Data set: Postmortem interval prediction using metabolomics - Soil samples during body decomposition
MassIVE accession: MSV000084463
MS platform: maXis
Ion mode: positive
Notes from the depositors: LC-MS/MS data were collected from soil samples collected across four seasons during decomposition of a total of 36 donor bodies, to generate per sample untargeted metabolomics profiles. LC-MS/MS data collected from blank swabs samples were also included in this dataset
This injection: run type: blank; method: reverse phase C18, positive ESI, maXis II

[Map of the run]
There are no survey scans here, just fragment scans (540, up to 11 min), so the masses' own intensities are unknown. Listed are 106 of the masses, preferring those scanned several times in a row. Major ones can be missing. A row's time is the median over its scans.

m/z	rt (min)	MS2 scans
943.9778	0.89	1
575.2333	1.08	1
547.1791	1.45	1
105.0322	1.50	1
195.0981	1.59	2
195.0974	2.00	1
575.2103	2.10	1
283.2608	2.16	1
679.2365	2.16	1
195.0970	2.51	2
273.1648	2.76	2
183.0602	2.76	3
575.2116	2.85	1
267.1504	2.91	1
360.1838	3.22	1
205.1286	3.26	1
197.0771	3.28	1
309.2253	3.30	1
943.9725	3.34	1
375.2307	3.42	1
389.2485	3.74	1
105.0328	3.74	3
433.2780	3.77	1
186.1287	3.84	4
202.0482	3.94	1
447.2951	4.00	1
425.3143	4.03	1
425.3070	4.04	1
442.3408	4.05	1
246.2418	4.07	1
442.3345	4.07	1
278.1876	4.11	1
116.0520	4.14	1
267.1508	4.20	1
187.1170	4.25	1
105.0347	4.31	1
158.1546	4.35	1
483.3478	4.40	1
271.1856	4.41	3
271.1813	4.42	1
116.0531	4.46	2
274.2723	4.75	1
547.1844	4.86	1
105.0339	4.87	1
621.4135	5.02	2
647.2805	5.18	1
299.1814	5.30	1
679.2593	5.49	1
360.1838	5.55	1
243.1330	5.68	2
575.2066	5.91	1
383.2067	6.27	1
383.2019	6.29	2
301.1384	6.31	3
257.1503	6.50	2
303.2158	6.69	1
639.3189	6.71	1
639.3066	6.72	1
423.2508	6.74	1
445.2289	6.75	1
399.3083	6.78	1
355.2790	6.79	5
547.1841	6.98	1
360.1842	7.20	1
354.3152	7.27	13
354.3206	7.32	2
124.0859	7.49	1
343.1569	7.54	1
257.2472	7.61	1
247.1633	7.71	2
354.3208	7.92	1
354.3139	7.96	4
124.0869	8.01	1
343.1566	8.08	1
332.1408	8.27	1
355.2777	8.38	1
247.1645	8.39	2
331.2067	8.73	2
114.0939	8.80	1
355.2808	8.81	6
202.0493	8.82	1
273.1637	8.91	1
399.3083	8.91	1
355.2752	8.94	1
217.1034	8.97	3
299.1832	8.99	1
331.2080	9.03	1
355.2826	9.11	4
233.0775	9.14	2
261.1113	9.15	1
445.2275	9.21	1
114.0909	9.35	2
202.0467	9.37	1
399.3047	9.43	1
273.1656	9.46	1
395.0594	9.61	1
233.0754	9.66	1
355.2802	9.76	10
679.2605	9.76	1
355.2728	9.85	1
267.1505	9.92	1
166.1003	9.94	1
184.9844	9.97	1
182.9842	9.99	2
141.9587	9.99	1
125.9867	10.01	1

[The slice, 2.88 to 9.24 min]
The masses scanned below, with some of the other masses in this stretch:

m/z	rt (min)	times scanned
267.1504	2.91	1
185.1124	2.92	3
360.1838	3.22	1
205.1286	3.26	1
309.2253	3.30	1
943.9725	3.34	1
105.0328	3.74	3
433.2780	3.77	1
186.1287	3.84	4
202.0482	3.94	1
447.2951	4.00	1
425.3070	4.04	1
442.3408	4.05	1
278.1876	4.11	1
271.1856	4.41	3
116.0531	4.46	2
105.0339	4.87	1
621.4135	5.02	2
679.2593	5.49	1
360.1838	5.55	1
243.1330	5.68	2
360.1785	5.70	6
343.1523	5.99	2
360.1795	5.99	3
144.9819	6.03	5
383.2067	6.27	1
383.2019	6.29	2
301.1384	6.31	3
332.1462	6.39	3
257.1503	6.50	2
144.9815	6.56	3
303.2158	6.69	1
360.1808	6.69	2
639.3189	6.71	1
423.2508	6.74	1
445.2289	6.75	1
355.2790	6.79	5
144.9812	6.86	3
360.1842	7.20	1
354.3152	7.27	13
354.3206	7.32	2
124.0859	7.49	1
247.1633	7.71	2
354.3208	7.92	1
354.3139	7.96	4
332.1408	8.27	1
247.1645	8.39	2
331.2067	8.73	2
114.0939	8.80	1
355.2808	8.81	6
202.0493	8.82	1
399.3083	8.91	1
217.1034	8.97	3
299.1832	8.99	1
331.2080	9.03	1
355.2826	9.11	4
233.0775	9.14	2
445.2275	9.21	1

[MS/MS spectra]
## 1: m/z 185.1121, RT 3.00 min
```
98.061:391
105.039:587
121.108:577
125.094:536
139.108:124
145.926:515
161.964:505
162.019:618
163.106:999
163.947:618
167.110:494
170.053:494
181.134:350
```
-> Precursor loses CH2O2 to 139.108.

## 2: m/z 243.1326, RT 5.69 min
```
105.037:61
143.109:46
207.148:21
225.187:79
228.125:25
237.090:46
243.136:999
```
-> Best ion formula, uncertain: C14H20NaO2+. This ion alone may not settle the call.

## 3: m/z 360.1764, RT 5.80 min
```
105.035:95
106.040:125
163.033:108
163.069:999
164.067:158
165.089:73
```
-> Composition C20H26NO5+; not identified further. This scan alone may not settle the call. Much of the strong signal is not assigned to this ion.

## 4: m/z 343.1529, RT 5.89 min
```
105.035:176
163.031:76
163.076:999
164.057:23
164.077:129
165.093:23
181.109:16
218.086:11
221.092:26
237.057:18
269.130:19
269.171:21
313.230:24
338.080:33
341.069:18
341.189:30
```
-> Likely Di(propylene glycol) dibenzoate, CC(COCC(C)OC(=O)c1ccccc1)OC(=O)c1ccccc1 or a close isomer (C20H22O5, [M+H]+). This scan alone may not settle the call. Estimated probability 0.79.
Ranked candidates for C20H22O5 [M+H]+: 0.39 Di(propylene glycol) dibenzoate, CC(COCC(C)OC(=O)c1ccccc1)OC(=O)c1ccccc1 | 0.09 2-(2-benzoyloxypropoxy)propyl benzoate, CC(COC(=O)c1ccccc1)OCC(C)OC(=O)c1ccccc1 | 0.08 3-(3-benzoyloxypropoxy)propyl benzoate, O=C(OCCCOCCCOC(=O)c1ccccc1)c1ccccc1 | 0.07 2-(1-benzoyloxypropan-2-yloxy)propyl benzoate, CC(COC(=O)c1ccccc1)OC(C)COC(=O)c1ccccc1 | 0.37 not listed
Annotated peaks: 105.035 = C7H5O+ | 163.076 = C10H11O2+ (loss of C10H12O3)

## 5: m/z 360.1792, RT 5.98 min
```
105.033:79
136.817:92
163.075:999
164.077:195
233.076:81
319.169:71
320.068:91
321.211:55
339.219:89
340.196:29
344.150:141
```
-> Best ion formula, uncertain: C20H26NO5+. Estimated probability 0.90.
Ranked candidates for C20H22O5 [M+NH4]+: 0.20 Di(propylene glycol) dibenzoate, CC(COCC(C)OC(=O)c1ccccc1)OC(=O)c1ccccc1 | 0.80 not listed
Annotated peaks: 105.033 = C7H5O+ | 163.075 = C10H11O2+ (loss of C10H15NO3) | 344.150 = C19H22NO5+ (loss of CH4)

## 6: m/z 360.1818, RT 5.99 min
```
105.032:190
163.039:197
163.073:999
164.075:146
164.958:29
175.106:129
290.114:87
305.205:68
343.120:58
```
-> Best ion formula, uncertain: C20H26NO5+. This scan alone may not settle the call. Much of the strong signal is not assigned to this ion.

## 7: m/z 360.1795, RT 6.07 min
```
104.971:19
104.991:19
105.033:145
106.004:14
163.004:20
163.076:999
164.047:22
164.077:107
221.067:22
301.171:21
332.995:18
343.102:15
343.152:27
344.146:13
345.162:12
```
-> Tentatively Di(propylene glycol) dibenzoate, CC(COCC(C)OC(=O)c1ccccc1)OC(=O)c1ccccc1 (C20H22O5, [M+NH4]+). Estimated probability 0.62.
Ranked candidates for C20H22O5 [M+NH4]+: 0.62 Di(propylene glycol) dibenzoate, CC(COCC(C)OC(=O)c1ccccc1)OC(=O)c1ccccc1 | 0.14 2-(2-benzoyloxypropoxy)propyl benzoate, CC(COC(=O)c1ccccc1)OCC(C)OC(=O)c1ccccc1 | 0.06 2-(1-benzoyloxypropan-2-yloxy)propyl benzoate, CC(COC(=O)c1ccccc1)OC(C)COC(=O)c1ccccc1 | 0.04 3-(3-benzoyloxypropoxy)propyl benzoate, O=C(OCCCOCCCOC(=O)c1ccccc1)c1ccccc1 | 0.14 not listed
Annotated peaks: 105.033 = C7H5O+ | 163.076 = C10H11O2+ (loss of C10H15NO3)

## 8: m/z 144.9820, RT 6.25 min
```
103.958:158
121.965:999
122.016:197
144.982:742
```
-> Reads as inorganic or metal-containing ion. Estimated probability 0.80.

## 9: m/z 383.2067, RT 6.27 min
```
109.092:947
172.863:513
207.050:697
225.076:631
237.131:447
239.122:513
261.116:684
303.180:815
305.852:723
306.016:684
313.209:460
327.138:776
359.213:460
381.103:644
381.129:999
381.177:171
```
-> Best ion formula, uncertain: C20H31O7+. This ion alone may not settle the call.

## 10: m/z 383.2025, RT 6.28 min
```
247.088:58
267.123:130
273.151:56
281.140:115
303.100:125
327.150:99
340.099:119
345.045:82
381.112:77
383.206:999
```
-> Tentatively Tributyl citrate, CCCCOC(=O)CC(O)(CC(=O)OCCCC)C(=O)OCCCC (C18H32O7, [M+Na]+).

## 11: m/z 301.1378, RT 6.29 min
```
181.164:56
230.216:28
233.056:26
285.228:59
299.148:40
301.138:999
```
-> Best ion formula, uncertain: C16H22NaO4+. This scan alone may not settle the call.

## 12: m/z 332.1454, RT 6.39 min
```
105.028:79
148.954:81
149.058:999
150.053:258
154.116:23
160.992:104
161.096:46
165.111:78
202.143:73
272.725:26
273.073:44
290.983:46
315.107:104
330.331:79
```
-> Composition C18H22NO5+; not identified further. This scan alone may not settle the call. Estimated probability 0.95.
Annotated peaks: 149.058 = C9H9O2+ (loss of C9H13NO3) | 161.096 = C11H13O+ (loss of C7H9NO4) | 273.073 = C15H13O5+ (loss of C3H9N)

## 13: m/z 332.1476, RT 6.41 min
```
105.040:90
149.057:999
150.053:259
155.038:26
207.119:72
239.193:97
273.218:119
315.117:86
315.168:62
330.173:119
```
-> Best ion formula, uncertain: C18H22NO5+. This scan alone may not settle the call. Much of the strong signal is not assigned to this ion.

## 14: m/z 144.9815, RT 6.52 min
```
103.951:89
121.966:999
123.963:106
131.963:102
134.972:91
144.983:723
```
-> Reads as inorganic or metal-containing ion. Estimated probability 0.80.

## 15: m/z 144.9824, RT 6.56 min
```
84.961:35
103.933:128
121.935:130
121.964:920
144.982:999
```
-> Composition C5H2N2NaS+; not identified further. This scan alone may not settle the call. Much of the strong signal is not assigned to this ion.

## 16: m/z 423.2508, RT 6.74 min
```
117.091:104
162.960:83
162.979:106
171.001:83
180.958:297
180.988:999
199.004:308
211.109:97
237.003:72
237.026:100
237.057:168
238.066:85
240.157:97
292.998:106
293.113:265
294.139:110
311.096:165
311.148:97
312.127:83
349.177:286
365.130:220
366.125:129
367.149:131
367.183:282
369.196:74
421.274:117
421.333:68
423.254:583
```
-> Best ion formula, uncertain: C20H40O7P+.

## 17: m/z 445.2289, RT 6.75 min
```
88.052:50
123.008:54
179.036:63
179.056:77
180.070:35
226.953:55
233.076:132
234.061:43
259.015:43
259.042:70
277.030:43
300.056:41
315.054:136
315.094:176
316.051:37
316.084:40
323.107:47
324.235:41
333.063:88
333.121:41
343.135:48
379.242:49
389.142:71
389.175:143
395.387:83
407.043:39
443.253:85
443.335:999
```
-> Best ion formula, uncertain: C20H39NaO7P+. This ion alone may not settle the call.

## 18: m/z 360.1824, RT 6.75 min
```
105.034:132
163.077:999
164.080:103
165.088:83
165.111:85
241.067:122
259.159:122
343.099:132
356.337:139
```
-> Tentatively Di(propylene glycol) dibenzoate, CC(COCC(C)OC(=O)c1ccccc1)OC(=O)c1ccccc1 (C20H22O5, [M+NH4]+). Estimated probability 0.57.
Ranked candidates for C20H22O5 [M+NH4]+: 0.57 Di(propylene glycol) dibenzoate, CC(COCC(C)OC(=O)c1ccccc1)OC(=O)c1ccccc1 | 0.12 2-(2-benzoyloxypropoxy)propyl benzoate, CC(COC(=O)c1ccccc1)OCC(C)OC(=O)c1ccccc1 | 0.06 2-(1-benzoyloxypropan-2-yloxy)propyl benzoate, CC(COC(=O)c1ccccc1)OC(C)COC(=O)c1ccccc1 | 0.04 3-(3-benzoyloxypropoxy)propyl benzoate, O=C(OCCCOCCCOC(=O)c1ccccc1)c1ccccc1 | 0.21 not listed
Annotated peaks: 105.034 = C7H5O+ | 163.077 = C10H11O2+ (loss of C10H15NO3) | 165.111 = C7H17O4+ (loss of C13H9NO)

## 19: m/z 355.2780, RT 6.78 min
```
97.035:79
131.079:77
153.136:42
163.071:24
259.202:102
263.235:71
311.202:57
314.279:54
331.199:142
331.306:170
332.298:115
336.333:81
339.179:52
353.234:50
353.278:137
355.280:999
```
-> Best ion formula, uncertain: C19H40NaO4+. This ion alone may not settle the call.

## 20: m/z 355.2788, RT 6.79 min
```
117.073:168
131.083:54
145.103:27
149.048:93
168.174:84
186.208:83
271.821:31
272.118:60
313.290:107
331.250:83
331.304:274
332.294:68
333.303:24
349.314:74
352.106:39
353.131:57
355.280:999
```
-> Best ion formula, uncertain: C21H39O4+. This scan alone may not settle the call.

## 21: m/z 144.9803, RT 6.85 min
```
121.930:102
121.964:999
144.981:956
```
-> Best ion formula, uncertain: C2H7ClO3P+. This scan alone may not settle the call.

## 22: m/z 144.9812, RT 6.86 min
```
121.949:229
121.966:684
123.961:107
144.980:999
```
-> Best ion formula, uncertain: C2H7ClO3P+.

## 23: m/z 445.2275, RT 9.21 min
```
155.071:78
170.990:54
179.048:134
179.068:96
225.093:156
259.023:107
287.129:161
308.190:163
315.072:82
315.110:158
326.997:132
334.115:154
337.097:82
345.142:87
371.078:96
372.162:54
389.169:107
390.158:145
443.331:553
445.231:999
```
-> Best ion formula, uncertain: C20H39NaO7P+. This ion alone may not settle the call.

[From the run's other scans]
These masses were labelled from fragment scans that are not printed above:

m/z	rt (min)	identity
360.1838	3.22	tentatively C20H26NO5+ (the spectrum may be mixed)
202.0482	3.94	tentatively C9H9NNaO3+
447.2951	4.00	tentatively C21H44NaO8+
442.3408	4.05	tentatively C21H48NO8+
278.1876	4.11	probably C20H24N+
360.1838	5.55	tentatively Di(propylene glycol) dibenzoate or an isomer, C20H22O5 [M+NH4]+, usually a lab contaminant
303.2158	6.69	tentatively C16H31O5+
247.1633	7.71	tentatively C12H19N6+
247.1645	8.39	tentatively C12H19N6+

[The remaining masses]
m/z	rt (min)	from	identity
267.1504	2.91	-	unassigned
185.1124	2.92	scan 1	unassigned
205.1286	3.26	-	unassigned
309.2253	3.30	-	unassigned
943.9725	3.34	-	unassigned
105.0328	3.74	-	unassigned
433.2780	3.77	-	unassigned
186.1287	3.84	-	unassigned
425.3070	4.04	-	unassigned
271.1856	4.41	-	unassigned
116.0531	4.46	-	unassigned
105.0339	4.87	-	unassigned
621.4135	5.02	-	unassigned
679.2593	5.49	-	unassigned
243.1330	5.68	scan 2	tentatively C14H20NaO2+
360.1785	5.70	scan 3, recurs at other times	probably C20H26NO5+ (the spectrum may be mixed) (perhaps background, or a peak's tail)
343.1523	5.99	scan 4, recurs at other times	likely Di(propylene glycol) dibenzoate or an isomer, C20H22O5 [M+H]+, usually a lab contaminant (perhaps background, or a peak's tail)
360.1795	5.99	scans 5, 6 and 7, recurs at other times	tentatively Di(propylene glycol) dibenzoate, C20H22O5 [M+NH4]+, usually a lab contaminant (perhaps background, or a peak's tail)
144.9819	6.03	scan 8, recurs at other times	probably an inorganic or metal-containing ion (perhaps background, or a peak's tail)
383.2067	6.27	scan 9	tentatively C20H31O7+
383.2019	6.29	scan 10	tentatively Tributyl citrate, C18H32O7 [M+Na]+, usually a lab contaminant
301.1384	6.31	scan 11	tentatively C16H22NaO4+
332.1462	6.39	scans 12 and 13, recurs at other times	probably C18H22NO5+ (perhaps background, or a peak's tail)
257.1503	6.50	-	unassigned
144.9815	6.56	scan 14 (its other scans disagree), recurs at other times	probably an inorganic or metal-containing ion (perhaps background, or a peak's tail)
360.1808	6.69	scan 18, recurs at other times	tentatively Di(propylene glycol) dibenzoate, C20H22O5 [M+NH4]+, usually a lab contaminant (perhaps background, or a peak's tail)
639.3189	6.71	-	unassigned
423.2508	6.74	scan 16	tentatively C20H40O7P+
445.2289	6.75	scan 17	tentatively C20H39NaO7P+
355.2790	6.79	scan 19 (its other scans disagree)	tentatively C19H40NaO4+
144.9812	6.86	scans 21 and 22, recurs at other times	tentatively C2H7ClO3P+ (perhaps background, or a peak's tail)
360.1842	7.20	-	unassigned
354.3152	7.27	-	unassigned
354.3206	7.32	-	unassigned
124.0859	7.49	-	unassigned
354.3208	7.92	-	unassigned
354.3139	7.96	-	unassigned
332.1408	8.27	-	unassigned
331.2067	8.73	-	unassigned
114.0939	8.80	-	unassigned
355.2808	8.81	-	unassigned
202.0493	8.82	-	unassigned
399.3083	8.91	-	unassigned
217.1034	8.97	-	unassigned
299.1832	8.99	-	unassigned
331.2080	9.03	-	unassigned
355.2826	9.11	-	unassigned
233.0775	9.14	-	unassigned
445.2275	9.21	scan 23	tentatively C20H39NaO7P+